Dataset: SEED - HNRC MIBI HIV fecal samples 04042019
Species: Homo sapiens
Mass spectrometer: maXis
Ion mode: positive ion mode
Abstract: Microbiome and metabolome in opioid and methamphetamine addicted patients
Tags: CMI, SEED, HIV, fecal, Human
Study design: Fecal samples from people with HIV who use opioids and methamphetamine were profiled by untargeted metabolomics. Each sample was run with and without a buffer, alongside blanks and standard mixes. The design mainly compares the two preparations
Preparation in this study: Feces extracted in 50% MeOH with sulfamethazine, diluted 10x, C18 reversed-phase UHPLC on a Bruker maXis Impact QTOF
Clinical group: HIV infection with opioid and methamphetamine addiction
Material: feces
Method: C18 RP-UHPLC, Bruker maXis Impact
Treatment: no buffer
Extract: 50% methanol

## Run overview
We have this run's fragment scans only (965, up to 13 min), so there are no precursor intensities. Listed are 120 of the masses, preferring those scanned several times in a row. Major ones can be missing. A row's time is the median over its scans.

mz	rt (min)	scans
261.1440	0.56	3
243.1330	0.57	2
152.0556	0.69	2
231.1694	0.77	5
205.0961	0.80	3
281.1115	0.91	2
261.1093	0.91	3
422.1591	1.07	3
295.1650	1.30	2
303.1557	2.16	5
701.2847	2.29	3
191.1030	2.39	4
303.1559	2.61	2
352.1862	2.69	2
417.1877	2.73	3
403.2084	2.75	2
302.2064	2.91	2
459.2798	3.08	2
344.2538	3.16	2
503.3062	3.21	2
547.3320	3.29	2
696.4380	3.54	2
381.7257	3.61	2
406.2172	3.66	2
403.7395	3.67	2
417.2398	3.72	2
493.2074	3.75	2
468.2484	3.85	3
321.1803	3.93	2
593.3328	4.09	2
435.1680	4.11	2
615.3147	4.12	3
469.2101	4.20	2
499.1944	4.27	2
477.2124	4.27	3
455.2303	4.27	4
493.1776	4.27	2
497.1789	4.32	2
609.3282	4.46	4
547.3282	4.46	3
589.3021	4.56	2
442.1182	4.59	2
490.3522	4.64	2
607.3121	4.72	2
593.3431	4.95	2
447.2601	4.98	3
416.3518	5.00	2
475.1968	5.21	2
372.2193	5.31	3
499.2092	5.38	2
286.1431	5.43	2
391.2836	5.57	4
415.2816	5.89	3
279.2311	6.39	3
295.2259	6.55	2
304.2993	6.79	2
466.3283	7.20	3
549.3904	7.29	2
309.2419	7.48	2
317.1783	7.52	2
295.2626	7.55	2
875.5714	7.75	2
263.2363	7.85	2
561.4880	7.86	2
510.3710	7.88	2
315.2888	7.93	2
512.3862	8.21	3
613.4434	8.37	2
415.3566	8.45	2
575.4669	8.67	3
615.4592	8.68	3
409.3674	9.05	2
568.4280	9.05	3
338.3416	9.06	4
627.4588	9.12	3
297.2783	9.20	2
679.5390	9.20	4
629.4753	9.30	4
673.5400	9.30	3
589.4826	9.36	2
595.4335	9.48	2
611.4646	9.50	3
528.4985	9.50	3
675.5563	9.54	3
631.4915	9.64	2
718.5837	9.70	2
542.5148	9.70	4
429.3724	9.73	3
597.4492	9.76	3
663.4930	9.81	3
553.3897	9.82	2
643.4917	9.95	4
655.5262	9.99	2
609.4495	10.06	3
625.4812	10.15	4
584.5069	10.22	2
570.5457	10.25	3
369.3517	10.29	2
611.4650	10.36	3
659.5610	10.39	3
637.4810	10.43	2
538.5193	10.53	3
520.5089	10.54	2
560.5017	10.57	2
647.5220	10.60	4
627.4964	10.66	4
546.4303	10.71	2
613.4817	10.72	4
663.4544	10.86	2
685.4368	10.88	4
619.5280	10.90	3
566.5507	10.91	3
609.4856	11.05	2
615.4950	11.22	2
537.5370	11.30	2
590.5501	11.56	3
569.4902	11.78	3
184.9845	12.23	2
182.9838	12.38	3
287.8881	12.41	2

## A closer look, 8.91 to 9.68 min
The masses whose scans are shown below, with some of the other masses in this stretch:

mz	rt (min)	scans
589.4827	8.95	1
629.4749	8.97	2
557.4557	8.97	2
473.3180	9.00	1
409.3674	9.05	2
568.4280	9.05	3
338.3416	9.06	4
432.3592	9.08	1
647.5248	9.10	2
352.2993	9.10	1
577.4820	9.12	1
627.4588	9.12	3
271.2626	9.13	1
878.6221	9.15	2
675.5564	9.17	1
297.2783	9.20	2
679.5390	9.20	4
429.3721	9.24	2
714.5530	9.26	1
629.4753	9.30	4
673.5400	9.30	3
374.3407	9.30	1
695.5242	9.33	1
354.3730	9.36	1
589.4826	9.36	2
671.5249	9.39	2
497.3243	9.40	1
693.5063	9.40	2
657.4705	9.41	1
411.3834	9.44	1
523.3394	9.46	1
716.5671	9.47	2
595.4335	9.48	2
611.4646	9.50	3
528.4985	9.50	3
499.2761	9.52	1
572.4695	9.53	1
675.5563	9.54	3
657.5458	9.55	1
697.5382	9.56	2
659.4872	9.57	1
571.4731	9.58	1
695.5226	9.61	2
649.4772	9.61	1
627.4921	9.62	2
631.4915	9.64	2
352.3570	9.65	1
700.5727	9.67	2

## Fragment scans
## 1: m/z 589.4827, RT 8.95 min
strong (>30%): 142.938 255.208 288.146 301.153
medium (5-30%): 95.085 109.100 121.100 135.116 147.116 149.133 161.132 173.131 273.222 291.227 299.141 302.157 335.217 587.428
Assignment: Ion formula probably C37H65O5+.

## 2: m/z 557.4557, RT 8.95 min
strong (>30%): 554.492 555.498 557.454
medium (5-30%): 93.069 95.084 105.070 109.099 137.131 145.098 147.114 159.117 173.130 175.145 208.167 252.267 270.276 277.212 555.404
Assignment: Ion formula probably C36H61O4+. Much of the strong signal is not assigned to this ion.

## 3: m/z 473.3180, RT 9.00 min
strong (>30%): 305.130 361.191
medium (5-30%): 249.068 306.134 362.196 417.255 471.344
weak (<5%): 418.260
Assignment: Likely formula C29H45O3P ([M+H]+, ion C29H46O3P+).

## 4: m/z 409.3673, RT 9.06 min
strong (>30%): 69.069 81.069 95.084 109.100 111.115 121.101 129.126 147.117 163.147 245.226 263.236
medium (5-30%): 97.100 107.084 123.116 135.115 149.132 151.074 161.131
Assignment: Likely formula C26H48O3 ([M+H]+, ion C26H49O3+).
Peaks: 69.069 C5H9+; 81.069 C6H9+; 95.084 C7H11+; 97.100 C7H13+; 107.084 C8H11+; 109.100 C8H13+; 111.115 C8H15+; 121.101 C9H13+; 123.116 C9H15+; 129.126 C8H17O+; 135.115 C10H15+; 149.132 C11H17+; 151.074 C9H11O2+; 161.131 C12H17+; 163.147 C12H19+; 263.236 C18H31O+ (C8H18O2 lost)
Structure candidates for C26H48O3 [M+H]+, most likely first: CCCCCC=CCC=CCCCCCCCC(=O)OCCCCCCCCO (in silico) (10%); octyl (9Z,12Z)-18-hydroxyoctadeca-9,12-dienoate, CCCCCCCCOC(=O)CCCCCCCC=CCC=CCCCCCO (4%); something else (86%)

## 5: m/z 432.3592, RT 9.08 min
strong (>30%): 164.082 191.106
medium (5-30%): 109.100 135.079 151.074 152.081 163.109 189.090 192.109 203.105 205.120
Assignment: By mass alone: 109.100 C8H13+. Candidate ion formulas, none certain: C24H51NO3P+, score 0.20. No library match.

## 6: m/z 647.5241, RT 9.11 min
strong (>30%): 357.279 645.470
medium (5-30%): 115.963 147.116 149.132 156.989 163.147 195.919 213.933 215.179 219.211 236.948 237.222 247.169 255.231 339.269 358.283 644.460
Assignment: By mass alone: 163.147 C12H19+, 149.132 C11H17+, 147.116 C11H15+. No confident formula. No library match.

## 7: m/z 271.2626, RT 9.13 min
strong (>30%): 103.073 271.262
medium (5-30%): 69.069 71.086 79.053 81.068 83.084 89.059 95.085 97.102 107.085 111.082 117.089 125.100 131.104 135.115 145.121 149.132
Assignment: Likely formula C17H34O2 ([M+H]+, ion C17H35O2+).
Peaks: 69.069 C5H9+; 71.086 C5H11+; 79.053 C6H7+; 83.084 C6H11+ (C11H24O2 lost); 95.085 C7H11+; 107.085 C8H11+; 117.089 C6H13O2+ (C11H22 lost); 145.121 C8H17O2+ (C9H18 lost); 149.132 C11H17+; 271.262 precursor

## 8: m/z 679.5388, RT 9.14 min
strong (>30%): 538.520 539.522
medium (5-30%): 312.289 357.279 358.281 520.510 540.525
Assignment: Likely formula C36H75N2O7P ([M+H]+, ion C36H76N2O7P+).
Peaks: 312.289 C19H38NO2+

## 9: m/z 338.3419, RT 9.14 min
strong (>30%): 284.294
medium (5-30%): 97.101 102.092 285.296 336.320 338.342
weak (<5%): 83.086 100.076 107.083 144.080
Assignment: Composition C22H44NO+; not identified further.
Peaks: 83.086 C6H11+; 97.101 C7H13+; 284.294 C18H38NO+ (C4H6 lost); 338.342 precursor

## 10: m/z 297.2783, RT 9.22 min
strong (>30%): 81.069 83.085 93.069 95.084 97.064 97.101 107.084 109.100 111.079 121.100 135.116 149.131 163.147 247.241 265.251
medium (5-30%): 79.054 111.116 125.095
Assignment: Likely formula C19H36O2 ([M+H]+, ion C19H37O2+).
Peaks: 79.054 C6H7+; 81.069 C6H9+; 83.085 C6H11+; 93.069 C7H9+; 95.084 C7H11+; 97.064 C6H9O+; 97.101 C7H13+; 107.084 C8H11+; 109.100 C8H13+ (C11H24O2 lost); 111.079 C7H11O+ (C12H26O lost); 111.116 C8H15+ (C11H22O2 lost); 121.100 C9H13+; 125.095 C8H13O+ (C11H24O lost); 135.116 C10H15+; 149.131 C11H17+; 163.147 C12H19+; 247.241 C18H31+; 265.251 C18H33O+ (CH4O lost)

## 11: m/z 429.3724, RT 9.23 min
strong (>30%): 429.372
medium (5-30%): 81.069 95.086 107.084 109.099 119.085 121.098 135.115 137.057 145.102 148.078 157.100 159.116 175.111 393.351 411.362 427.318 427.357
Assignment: Composition C29H49O2+; not identified further.
Peaks: 81.069 C6H9+; 95.086 C7H11+; 107.084 C8H11+; 109.099 C8H13+; 119.085 C9H11+; 135.115 C10H15+; 157.100 C12H13+; 159.116 C12H15+; 175.111 C12H15O+; 429.372 precursor

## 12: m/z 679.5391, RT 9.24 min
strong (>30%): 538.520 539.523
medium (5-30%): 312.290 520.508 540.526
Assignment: Likely formula C36H75N2O7P ([M+H]+, ion C36H76N2O7P+). Class: Organic phosphoric acids and derivatives.

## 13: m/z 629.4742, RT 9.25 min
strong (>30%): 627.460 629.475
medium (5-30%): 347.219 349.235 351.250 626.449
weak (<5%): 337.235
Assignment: Candidate ion formulas, none certain: C39H65O6+, score 0.34. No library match.

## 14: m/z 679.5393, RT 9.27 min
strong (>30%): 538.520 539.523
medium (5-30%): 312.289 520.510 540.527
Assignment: Likely formula C36H75N2O7P ([M+H]+, ion C36H76N2O7P+).

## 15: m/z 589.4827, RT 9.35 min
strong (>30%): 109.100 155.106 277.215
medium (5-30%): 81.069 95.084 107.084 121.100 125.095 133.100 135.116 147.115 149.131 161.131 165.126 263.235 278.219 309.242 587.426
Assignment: Formula C37H64O5 ([M+H]+), rings plus double bonds: 6. No structure assigned.
Peaks: 81.069 C6H9+; 95.084 C7H11+; 107.084 C8H11+; 109.100 C8H13+; 121.100 C9H13+; 125.095 C8H13O+; 133.100 C10H13+; 135.116 C10H15+; 147.115 C11H15+; 149.131 C11H17+; 155.106 C9H15O2+; 161.131 C12H17+; 165.126 C11H17O+; 263.235 C18H31O+; 277.215 C18H29O2+

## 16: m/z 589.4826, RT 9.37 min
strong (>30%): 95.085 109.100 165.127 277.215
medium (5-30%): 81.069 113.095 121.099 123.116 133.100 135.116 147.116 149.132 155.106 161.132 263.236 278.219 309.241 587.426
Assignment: C37H65O5+ fits the precursor's mass; [M+H]+ of C37H64O5. Structure not assigned.
Peaks: 81.069 C6H9+; 95.085 C7H11+; 109.100 C8H13+; 113.095 C7H13O+; 123.116 C9H15+; 133.100 C10H13+; 135.116 C10H15+; 147.116 C11H15+; 149.132 C11H17+; 155.106 C9H15O2+; 161.132 C12H17+; 165.127 C11H17O+; 263.236 C18H31O+; 277.215 C18H29O2+; 309.241 C19H33O3+

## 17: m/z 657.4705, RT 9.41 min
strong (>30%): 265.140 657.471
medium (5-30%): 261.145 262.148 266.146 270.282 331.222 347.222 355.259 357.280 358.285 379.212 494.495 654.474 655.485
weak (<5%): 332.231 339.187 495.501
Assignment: No confident formula. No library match.

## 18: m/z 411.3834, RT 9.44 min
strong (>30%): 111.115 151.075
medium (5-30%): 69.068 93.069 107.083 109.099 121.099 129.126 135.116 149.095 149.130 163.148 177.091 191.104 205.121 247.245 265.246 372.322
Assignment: Ion formula probably C26H51O3+.

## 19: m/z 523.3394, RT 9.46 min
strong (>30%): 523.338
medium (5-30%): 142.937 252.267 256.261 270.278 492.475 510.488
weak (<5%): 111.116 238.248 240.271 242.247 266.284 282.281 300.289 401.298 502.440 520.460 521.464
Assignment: By mass alone: 111.116 C8H15+. No confident formula. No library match.

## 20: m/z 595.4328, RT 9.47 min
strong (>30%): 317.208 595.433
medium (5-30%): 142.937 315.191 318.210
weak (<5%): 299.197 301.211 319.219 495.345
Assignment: Candidate ion formulas, none certain: C33H59N2O7+, score 0.08. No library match.

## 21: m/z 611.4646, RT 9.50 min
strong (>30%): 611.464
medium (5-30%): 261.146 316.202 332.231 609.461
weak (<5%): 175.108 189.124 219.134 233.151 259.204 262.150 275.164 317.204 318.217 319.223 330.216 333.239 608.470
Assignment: No confident formula. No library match.

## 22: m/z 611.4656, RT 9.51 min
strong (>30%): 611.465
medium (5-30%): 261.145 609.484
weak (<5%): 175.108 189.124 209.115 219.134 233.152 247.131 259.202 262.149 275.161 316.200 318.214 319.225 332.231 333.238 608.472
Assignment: Ion formula probably C39H63O5+.
Peaks: 209.115 C12H17O3+; 233.152 C15H21O2+; 247.131 C15H19O3+; 259.202 C18H27O+; 261.145 C16H21O3+; 275.161 C17H23O3+; 316.200 C20H28O3+•; 319.225 C20H31O3+; 332.231 C21H32O3+•; 333.238 C21H33O3+; 611.465 precursor

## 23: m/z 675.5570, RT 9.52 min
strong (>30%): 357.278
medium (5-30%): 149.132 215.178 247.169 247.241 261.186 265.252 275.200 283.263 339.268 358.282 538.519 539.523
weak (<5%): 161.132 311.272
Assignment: Ion formula probably C42H75O6+. A better scan would help confirm this.

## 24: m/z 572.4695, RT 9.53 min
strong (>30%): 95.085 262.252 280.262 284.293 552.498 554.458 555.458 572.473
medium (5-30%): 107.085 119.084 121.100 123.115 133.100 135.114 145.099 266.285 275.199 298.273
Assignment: By mass alone: 145.099 C11H13+, 133.100 C10H13+, 123.115 C9H15+, 121.100 C9H13+, 119.084 C9H11+, 107.085 C8H11+, 95.085 C7H11+. No confident formula. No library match.

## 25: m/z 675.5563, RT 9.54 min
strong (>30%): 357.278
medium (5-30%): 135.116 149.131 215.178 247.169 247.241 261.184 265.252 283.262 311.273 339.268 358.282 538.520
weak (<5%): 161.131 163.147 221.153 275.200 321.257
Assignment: Ion formula probably C42H75O6+. A better scan would help confirm this.

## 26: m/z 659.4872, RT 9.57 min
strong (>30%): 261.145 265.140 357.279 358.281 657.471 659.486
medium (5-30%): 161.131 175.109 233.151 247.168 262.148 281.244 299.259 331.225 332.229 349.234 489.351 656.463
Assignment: By mass alone: 161.131 C12H17+. No confident formula. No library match.

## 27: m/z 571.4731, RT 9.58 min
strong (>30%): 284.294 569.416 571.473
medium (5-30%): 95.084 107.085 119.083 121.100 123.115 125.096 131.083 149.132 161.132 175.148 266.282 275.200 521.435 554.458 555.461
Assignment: By mass alone: 161.132 C12H17+, 149.132 C11H17+, 125.096 C8H13O+, 123.115 C9H15+, 121.100 C9H13+, 107.085 C8H11+, 95.084 C7H11+. No confident formula. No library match.

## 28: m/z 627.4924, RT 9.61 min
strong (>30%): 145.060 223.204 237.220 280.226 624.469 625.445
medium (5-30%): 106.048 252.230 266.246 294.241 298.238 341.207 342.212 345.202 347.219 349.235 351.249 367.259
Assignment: Likely formula C35H66N2O7 ([M+H]+, ion C35H67N2O7+). A better scan would help confirm this.
Peaks: 106.048 C3H8NO3+; 145.060 C5H9N2O3+; 223.204 C15H27O+; 237.220 C16H29O+; 252.230 C16H30NO+; 266.246 C17H32NO+; 280.226 C17H30NO2+; 294.241 C18H32NO2+; 298.238 C20H30N2+•; 341.207 C22H29O3+; 342.212 C17H30N2O5+•; 351.249 C21H35O4+
Structure candidates for C35H66N2O7 [M+H]+, most likely first: CC(C)CCCCCCCCCCC(=O)OC(CCCCCCCCCCC(C)C)CC(=O)NCC(=O)NC(CO)C(=O)O (in silico) (4%); CCCCCCCCCCCCCC(=O)OC(CCCCCCCCCCCCC)CC(=O)NCC(=O)NC(CO)C(=O)O (in silico) (3%); NAGlySer 14:0/16:0, CCCCCCCCCCCCCC(=O)OC(CCCCCCCC)CCCCCCC(=O)NCC(=O)NC(CO)C(=O)O (3%); something else (90%)

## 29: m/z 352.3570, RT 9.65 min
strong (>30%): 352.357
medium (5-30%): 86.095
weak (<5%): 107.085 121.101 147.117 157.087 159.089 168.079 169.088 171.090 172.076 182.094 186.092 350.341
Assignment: Ion formula probably C23H46NO+.

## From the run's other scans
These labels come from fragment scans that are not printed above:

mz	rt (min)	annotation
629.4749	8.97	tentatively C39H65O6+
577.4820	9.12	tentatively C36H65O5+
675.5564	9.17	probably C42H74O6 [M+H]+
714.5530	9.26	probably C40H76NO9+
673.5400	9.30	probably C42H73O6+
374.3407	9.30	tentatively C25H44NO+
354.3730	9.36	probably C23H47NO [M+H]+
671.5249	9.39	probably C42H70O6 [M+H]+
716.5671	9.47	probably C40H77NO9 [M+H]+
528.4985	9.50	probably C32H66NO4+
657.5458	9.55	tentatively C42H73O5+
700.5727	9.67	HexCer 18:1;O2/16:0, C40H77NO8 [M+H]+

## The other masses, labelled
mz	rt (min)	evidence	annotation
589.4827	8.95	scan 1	tentatively C37H65O5+
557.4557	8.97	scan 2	tentatively C36H61O4+ (the spectrum may be mixed)
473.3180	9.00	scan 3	probably C29H45O3P [M+H]+
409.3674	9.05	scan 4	probably C26H48O3 [M+H]+
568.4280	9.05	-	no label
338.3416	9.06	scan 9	C22H44NO+
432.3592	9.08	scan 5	no label
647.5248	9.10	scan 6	no label
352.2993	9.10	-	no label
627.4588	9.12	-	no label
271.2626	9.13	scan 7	probably C17H34O2 [M+H]+
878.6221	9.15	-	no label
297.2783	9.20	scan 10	probably C19H36O2 [M+H]+
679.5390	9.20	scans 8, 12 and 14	probably C36H75N2O7P [M+H]+
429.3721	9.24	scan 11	C29H49O2+
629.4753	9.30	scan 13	no label
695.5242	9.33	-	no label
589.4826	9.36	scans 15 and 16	probably C37H64O5 [M+H]+
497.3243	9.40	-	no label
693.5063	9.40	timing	probably [M+Na]+ of the molecule that gives 671.5249 (C42H70O6)
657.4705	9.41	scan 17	no label
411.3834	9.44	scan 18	tentatively C26H51O3+
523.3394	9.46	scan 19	no label
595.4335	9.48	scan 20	no label
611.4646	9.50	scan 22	tentatively C39H63O5+
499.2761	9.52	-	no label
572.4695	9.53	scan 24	no label
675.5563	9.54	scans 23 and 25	tentatively C42H75O6+
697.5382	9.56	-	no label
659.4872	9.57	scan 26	no label
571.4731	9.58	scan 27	no label
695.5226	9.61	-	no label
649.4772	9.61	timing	probably [M+Na]+ of the molecule that gives 627.4921 (C35H66N2O7)
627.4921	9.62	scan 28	probably C35H66N2O7 [M+H]+
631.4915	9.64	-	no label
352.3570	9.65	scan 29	tentatively C23H46NO+

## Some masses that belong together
- At 9.39 min, 2 masses probably come from one molecule, C42H70O6: 671.5249 [M+H]+ and 693.5063 [M+Na]+.
- At 9.62 min, 2 masses probably come from one molecule, C35H66N2O7: 627.4921 [M+H]+ and 649.4772 [M+Na]+.